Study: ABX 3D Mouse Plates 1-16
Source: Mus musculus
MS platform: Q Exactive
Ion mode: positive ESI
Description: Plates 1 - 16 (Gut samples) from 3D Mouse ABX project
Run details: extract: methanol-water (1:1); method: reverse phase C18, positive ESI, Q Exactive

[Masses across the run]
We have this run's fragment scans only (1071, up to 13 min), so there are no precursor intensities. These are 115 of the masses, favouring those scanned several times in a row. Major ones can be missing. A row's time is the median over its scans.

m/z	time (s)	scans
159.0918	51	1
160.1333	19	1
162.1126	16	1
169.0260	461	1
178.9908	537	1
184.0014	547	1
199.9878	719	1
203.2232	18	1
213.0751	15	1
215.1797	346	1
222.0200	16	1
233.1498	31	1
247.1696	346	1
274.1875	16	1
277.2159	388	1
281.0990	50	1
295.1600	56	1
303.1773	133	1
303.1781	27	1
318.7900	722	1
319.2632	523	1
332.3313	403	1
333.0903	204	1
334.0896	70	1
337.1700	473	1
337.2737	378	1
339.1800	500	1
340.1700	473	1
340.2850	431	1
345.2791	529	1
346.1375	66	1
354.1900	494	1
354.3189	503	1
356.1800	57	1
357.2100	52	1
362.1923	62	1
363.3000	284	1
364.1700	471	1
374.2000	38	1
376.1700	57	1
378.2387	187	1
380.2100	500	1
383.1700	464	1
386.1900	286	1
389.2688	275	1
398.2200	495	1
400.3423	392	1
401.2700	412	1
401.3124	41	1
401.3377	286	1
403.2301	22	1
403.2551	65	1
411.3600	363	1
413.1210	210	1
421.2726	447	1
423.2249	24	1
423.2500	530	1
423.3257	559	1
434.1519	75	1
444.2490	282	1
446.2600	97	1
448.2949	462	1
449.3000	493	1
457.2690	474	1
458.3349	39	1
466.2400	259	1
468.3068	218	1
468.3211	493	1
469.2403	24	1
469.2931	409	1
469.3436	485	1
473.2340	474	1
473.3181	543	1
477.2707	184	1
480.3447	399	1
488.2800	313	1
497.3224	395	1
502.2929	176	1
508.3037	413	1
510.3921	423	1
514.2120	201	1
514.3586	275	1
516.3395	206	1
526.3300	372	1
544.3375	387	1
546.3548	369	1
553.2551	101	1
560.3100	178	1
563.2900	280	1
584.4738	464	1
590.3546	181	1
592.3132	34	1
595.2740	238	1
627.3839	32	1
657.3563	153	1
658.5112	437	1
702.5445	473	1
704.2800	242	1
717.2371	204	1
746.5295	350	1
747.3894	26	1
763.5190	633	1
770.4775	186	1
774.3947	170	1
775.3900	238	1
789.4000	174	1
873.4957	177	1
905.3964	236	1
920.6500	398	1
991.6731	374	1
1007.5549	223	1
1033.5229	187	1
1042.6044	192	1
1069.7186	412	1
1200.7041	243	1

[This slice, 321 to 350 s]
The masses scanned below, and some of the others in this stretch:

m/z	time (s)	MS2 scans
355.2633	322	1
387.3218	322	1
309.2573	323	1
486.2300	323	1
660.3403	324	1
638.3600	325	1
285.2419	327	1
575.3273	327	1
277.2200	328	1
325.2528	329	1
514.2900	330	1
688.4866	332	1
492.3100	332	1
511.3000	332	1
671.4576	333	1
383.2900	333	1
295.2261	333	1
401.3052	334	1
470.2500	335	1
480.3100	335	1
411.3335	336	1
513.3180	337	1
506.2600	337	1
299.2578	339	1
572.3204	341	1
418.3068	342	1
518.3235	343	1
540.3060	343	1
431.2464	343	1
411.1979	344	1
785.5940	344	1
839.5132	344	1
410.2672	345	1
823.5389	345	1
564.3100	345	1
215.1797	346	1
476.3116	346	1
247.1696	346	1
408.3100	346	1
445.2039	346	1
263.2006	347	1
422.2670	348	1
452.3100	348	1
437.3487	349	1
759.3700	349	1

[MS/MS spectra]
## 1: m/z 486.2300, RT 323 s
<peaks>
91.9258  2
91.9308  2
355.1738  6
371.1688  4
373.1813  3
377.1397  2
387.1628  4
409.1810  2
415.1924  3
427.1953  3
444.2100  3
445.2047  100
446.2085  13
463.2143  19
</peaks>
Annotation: Formula candidates: C18H36N3O12+, score 0.11.

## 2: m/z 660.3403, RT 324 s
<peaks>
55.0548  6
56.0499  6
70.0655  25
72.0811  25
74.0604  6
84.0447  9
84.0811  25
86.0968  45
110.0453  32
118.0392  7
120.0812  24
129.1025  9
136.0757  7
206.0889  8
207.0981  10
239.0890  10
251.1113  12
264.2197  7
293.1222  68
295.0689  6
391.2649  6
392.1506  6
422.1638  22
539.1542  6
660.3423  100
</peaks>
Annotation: Small ions: 129.1025 C6H13N2O+, 120.0812 C8H10N+, 86.0968 C5H12N+, 84.0811 C5H10N+, 84.0447 C4H6NO+, 74.0604 C3H8NO+, 72.0811 C4H10N+, 70.0655 C4H8N+, 56.0499 C3H6N+, 55.0548 C4H7+. Commonly read as 120.0812 (phenylalanine immonium), 86.0968 (leucine or isoleucine immonium), 84.0811 (lysine or pipecolate immonium), though other structures fit.

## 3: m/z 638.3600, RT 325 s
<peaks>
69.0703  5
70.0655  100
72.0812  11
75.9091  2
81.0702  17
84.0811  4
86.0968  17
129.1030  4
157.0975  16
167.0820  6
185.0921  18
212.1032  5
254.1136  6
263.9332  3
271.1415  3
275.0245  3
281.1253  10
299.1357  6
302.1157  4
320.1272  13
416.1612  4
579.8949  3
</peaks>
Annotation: Small ions: 167.0820 C8H11N2O2+, 157.0975 C7H13N2O2+, 86.0968 C5H12N+, 81.0702 C6H9+, 72.0812 C4H10N+, 70.0655 C4H8N+. Commonly read as 86.0968 (leucine or isoleucine immonium), 70.0655 (proline immonium), though other structures fit.

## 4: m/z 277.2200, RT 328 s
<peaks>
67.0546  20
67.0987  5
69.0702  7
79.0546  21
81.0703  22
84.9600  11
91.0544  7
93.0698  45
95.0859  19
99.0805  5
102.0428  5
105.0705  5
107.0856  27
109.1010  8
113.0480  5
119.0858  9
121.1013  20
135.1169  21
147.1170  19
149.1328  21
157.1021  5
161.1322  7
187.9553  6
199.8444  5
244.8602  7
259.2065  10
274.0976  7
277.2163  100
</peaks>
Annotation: Formula candidates: C15H33O2S+, score 0.22. Small ions: 69.0702 C5H9+, 67.0546 C5H7+.

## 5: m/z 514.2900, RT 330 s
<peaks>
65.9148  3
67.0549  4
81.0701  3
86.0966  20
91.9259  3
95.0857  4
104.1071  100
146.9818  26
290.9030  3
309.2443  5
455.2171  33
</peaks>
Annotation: [M+Na]+ of LPC 16:2, C24H46NO7P.
Fragment ions:
67.0549: C5H7+
86.0966: C5H12N+
104.1071: C5H14NO+
146.9818: C2H5NaO4P+
309.2443: C19H33O3+
455.2171: C21H37NaO7P+ loss of C3H9N

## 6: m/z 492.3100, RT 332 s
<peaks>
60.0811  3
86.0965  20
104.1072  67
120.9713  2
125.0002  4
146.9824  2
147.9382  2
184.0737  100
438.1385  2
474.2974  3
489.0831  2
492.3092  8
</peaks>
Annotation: Appears at about the same time as scan 5, and the two masses fit one molecule, C24H46NO7P, as [M+Na]+ there and [M+H]+ here. A weak lead: LPC 16:2, C24H46NO7P, [M+H]+.
Fragment ions:
86.0965: C5H12N+
104.1072: C5H14NO+
125.0002: C2H6O4P+
184.0737: C5H15NO4P+
492.3092: C24H47NO7P+ (precursor)

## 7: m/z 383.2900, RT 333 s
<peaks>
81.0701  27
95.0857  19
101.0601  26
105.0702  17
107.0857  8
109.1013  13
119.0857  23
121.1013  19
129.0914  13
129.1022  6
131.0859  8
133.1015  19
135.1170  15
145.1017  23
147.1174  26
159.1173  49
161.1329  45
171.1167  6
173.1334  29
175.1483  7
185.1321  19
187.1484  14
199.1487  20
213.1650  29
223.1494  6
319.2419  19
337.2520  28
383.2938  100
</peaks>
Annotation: Formula candidates: C21H39N2O4+, score 0.49. Small ions: 173.1334 C13H17+, 171.1167 C13H15+, 161.1329 C12H17+, 159.1173 C12H15+, 147.1174 C11H15+, 145.1017 C11H13+, 135.1170 C10H15+, 133.1015 C10H13+, 131.0859 C10H11+, 129.1022 C6H13N2O+, 129.0914 C7H13O2+, 121.1013 C9H13+, 119.0857 C9H11+, 109.1013 C8H13+, 107.0857 C8H11+, 105.0702 C8H9+, 101.0601 C5H9O2+, 95.0857 C7H11+, 81.0701 C6H9+.

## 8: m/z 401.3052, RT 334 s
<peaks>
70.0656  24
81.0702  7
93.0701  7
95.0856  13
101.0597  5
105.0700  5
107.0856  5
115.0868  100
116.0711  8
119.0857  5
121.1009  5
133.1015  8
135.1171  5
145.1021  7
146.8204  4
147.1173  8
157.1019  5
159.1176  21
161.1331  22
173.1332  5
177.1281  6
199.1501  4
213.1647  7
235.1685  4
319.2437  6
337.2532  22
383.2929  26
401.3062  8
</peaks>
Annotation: Small ions: 173.1332 C13H17+, 161.1331 C12H17+, 159.1176 C12H15+, 147.1173 C11H15+, 145.1021 C11H13+, 135.1171 C10H15+, 133.1015 C10H13+, 121.1009 C9H13+, 116.0711 C5H10NO2+, 115.0868 C5H11N2O+, 101.0597 C5H9O2+, 95.0856 C7H11+, 93.0701 C7H9+, 81.0702 C6H9+, 70.0656 C4H8N+. Commonly read as 70.0656 (proline immonium), though other structures fit.

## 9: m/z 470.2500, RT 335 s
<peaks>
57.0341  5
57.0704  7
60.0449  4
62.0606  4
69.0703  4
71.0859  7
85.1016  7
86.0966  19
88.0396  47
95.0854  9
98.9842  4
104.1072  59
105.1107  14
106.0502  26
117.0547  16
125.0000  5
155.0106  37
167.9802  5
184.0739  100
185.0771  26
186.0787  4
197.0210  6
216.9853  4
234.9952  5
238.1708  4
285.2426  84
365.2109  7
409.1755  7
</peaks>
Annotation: A weak lead: LPS 14:0, C20H40NO9P, [M+H]+.
Fragment ions:
57.0341: C3H5O+
57.0704: C4H9+
71.0859: C5H11+
85.1016: C6H13+
86.0966: C5H12N+
88.0396: C3H6NO2+
95.0854: C7H11+
98.9842: H4O4P+
104.1072: C5H14NO+
106.0502: C3H8NO3+
117.0547: C5H9O3+
125.0000: C2H6O4P+
155.0106: C3H8O5P+
184.0739: C5H15NO4P+
197.0210: C5H10O6P+
285.2426: C17H33O3+
365.2109: C17H34O6P+

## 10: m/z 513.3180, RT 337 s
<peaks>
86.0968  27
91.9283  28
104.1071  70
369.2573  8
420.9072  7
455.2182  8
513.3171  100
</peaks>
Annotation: Small ions: 104.1071 C5H14NO+, 86.0968 C5H12N+. Commonly read as 104.1071 (choline), 86.0968 (leucine or isoleucine immonium), though other structures fit.

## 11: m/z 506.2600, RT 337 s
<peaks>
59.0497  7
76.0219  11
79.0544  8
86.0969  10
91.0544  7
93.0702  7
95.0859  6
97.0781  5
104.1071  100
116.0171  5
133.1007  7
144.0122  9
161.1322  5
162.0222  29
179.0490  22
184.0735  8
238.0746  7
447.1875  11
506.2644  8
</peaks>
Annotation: Precursor loses C3H9N to 447.1875. Small ions: 161.1322 C12H17+, 133.1007 C10H13+, 104.1071 C5H14NO+, 95.0859 C7H11+, 93.0702 C7H9+, 91.0544 C7H7+, 86.0969 C5H12N+, 79.0544 C6H7+, 59.0497 C3H7O+. Commonly read as 104.1071 (choline), though other structures fit.

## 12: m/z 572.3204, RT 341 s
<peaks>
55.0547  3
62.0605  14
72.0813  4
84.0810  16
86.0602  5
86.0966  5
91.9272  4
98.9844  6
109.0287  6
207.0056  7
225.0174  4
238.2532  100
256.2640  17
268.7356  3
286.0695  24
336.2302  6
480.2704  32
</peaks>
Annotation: Small ions: 109.0287 C6H5O2+, 86.0966 C5H12N+, 86.0602 C4H8NO+, 84.0810 C5H10N+, 62.0605 C2H8NO+. Commonly read as 84.0810 (lysine or pipecolate immonium), though other structures fit.

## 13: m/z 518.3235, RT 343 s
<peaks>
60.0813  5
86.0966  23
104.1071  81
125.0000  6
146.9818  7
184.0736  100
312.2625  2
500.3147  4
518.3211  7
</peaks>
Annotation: Likely formula C26H48NO7P ([M+H]+, ion C26H49NO7P+).
Fragment ions:
60.0813: C3H10N+
86.0966: C5H12N+
104.1071: C5H14NO+
125.0000: C2H6O4P+
184.0736: C5H15NO4P+
518.3211: C26H49NO7P+ (precursor)

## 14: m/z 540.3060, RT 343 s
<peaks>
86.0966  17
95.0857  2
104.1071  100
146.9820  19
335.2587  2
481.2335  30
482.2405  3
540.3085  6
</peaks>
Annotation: Elutes with scan 13, and the two masses fit one molecule, C26H48NO7P, as [M+H]+ there and [M+Na]+ here. The ion is then C26H48NNaO7P+.
Fragment ions:
86.0966: C5H12N+
104.1071: C5H14NO+
146.9820: C2H5NaO4P+
481.2335: C23H39NaO7P+ loss of C3H9N
540.3085: C26H48NNaO7P+ (precursor)

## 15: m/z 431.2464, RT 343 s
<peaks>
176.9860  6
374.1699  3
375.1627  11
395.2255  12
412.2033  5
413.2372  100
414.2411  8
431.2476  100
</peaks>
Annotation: Formula candidates: C25H36ClN2O2+, score 0.20. Precursor loses H2O to 413.2372, 2 H2O to 395.2255.

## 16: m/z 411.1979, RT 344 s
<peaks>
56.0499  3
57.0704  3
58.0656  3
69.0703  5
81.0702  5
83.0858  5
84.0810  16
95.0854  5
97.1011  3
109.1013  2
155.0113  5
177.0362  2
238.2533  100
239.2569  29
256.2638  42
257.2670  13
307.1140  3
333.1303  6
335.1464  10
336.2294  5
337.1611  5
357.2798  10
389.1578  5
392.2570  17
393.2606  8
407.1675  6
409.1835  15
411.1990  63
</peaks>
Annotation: Formula candidates: C17H35N2O5S2+, score 0.12. Small ions: 95.0854 C7H11+, 84.0810 C5H10N+, 81.0702 C6H9+. Commonly read as 84.0810 (lysine or pipecolate immonium), though other structures fit.

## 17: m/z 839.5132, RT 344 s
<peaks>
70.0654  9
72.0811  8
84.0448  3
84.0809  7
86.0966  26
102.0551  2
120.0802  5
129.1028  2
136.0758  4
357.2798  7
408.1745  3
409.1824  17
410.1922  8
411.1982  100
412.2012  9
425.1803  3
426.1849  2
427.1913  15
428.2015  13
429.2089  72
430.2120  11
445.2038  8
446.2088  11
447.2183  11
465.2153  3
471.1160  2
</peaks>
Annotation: Small ions: 86.0966 C5H12N+, 84.0809 C5H10N+, 72.0811 C4H10N+, 70.0654 C4H8N+. Commonly read as 86.0966 (leucine or isoleucine immonium), though other structures fit.

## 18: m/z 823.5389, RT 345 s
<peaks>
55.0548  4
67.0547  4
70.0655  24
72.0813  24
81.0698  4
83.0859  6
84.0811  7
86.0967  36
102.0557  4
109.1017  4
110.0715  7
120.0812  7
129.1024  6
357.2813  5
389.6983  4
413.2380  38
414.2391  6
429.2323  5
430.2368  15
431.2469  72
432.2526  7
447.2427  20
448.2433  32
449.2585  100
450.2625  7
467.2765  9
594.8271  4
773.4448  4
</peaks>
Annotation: Small ions: 129.1024 C6H13N2O+, 120.0812 C8H10N+, 110.0715 C5H8N3+, 86.0967 C5H12N+, 84.0811 C5H10N+, 83.0859 C6H11+, 72.0813 C4H10N+, 70.0655 C4H8N+. Commonly read as 86.0967 (leucine or isoleucine immonium), 70.0655 (proline immonium), though other structures fit.

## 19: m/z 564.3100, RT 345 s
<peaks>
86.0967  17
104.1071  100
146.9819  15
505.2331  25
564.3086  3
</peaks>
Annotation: Small ions: 104.1071 C5H14NO+, 86.0967 C5H12N+. Commonly read as 104.1071 (choline), 86.0967 (leucine or isoleucine immonium), though other structures fit.

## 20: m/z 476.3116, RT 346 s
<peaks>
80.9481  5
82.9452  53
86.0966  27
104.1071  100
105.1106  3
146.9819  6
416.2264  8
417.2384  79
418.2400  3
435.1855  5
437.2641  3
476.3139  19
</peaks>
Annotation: Likely the lipid LPC O-14:0 (C22H48NO6P, [M+Na]+).
Fragment ions:
86.0966: C5H12N+
104.1071: C5H14NO+
146.9819: C2H5NaO4P+
417.2384: C19H39NaO6P+ loss of C3H9N
476.3139: C22H48NNaO6P+ (precursor)

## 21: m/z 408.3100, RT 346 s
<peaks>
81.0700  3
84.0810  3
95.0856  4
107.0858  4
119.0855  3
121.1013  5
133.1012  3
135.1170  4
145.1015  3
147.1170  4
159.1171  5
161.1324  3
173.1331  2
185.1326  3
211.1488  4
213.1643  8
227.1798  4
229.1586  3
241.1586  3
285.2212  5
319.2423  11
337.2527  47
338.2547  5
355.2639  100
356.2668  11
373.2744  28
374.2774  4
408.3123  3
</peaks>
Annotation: [M+NH4]+ of C24H38O4; a weak lead is 7alpha-hydroxy-3-oxo-5beta-cholan-24-oate, CC(CCC(=O)O)C1CCC2C3C(O)CC4CC(=O)CCC4(C)C3CCC12C or something close to it.
Fragment ions:
121.1013: C9H13+
159.1171: C12H15+
211.1488: C16H19+
213.1643: C16H21+
319.2423: C24H31+
337.2527: C24H33O+
355.2639: C24H35O2+ loss of 2 H2O + NH3
373.2744: C24H37O3+ loss of H2O + NH3
408.3123: C24H42NO4+ (precursor)

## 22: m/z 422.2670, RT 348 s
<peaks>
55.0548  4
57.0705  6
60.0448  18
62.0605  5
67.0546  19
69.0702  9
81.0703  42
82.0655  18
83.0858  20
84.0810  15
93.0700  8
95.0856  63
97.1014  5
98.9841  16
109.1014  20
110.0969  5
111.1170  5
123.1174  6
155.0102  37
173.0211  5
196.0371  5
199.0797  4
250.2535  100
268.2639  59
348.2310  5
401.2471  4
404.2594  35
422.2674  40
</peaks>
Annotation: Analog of LPE O-16:1; mass difference -16.0313, -CH4. Likely C20H40NO6P, observed as [M+H]+. The scaffold is a hypothesis.
Fragment ions:
67.0546: C5H7+
69.0702: C5H9+
81.0703: C6H9+
82.0655: C5H8N+
83.0858: C6H11+
84.0810: C5H10N+
95.0856: C7H11+
97.1014: C7H13+
98.9841: H4O4P+
109.1014: C8H13+
111.1170: C8H15+
155.0102: C3H8O5P+
250.2535: C17H32N+
268.2639: C17H34NO+
348.2310: C17H35NO4P+ loss of C3H6O2
422.2674: C20H41NO6P+ (precursor)

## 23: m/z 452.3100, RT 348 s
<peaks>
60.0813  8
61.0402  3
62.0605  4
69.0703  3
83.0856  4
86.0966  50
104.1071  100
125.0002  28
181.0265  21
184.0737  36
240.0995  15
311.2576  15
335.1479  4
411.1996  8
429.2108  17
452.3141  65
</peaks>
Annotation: Small ions: 104.1071 C5H14NO+, 86.0966 C5H12N+, 60.0813 C3H10N+. Commonly read as 104.1071 (choline), though other structures fit.

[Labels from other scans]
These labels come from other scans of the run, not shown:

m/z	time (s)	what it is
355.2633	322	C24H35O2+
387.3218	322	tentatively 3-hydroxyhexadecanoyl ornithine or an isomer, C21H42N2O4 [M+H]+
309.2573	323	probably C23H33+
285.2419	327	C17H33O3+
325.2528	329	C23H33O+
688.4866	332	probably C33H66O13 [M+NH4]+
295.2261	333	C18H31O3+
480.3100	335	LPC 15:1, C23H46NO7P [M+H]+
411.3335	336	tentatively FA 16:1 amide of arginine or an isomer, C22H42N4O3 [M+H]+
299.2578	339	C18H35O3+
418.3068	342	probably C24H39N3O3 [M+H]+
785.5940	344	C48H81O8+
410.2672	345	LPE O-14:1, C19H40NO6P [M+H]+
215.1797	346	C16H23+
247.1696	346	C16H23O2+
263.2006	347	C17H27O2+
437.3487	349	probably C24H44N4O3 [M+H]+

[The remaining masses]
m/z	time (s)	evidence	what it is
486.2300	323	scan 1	unknown
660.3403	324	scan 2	unknown
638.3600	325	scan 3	unknown
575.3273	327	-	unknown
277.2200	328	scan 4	unknown
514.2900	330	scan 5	LPC 16:2, C24H46NO7P [M+Na]+
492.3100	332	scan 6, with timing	probably [M+H]+ of the molecule that gives 514.2900 (LPC 16:2)
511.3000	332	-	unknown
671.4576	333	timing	probably [M+H]+ of the molecule that gives 688.4866 (C33H66O13)
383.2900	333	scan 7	unknown
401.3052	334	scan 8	unknown
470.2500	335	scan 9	tentatively LPS 14:0, C20H40NO9P [M+H]+
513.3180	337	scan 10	unknown
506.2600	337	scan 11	unknown
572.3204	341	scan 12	unknown
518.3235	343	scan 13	probably C26H48NO7P [M+H]+
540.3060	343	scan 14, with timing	probably [M+Na]+ of the molecule that gives 518.3235 (C26H48NO7P)
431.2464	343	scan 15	unknown
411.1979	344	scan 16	unknown
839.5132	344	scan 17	unknown
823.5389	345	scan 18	unknown
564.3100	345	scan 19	unknown
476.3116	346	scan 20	likely LPC O-14:0, C22H48NO6P [M+Na]+
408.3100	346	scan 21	tentatively 7alpha-hydroxy-3-oxo-5beta-cholan-24-oate or an isomer, C24H38O4 [M+NH4]+
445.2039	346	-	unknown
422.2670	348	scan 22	probably C20H40NO6P [M+H]+
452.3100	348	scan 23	unknown
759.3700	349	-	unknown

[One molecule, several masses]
- At 330 s, 2 masses probably come from one molecule, LPC 16:2 (C24H46NO7P): 514.2900 [M+Na]+ and 492.3100 [M+H]+.
- At 332 s, 2 masses probably come from one molecule, C33H66O13: 688.4866 [M+NH4]+ and 671.4576 [M+H]+.
- At 343 s, 2 masses probably come from one molecule, C26H48NO7P: 518.3235 [M+H]+ and 540.3060 [M+Na]+.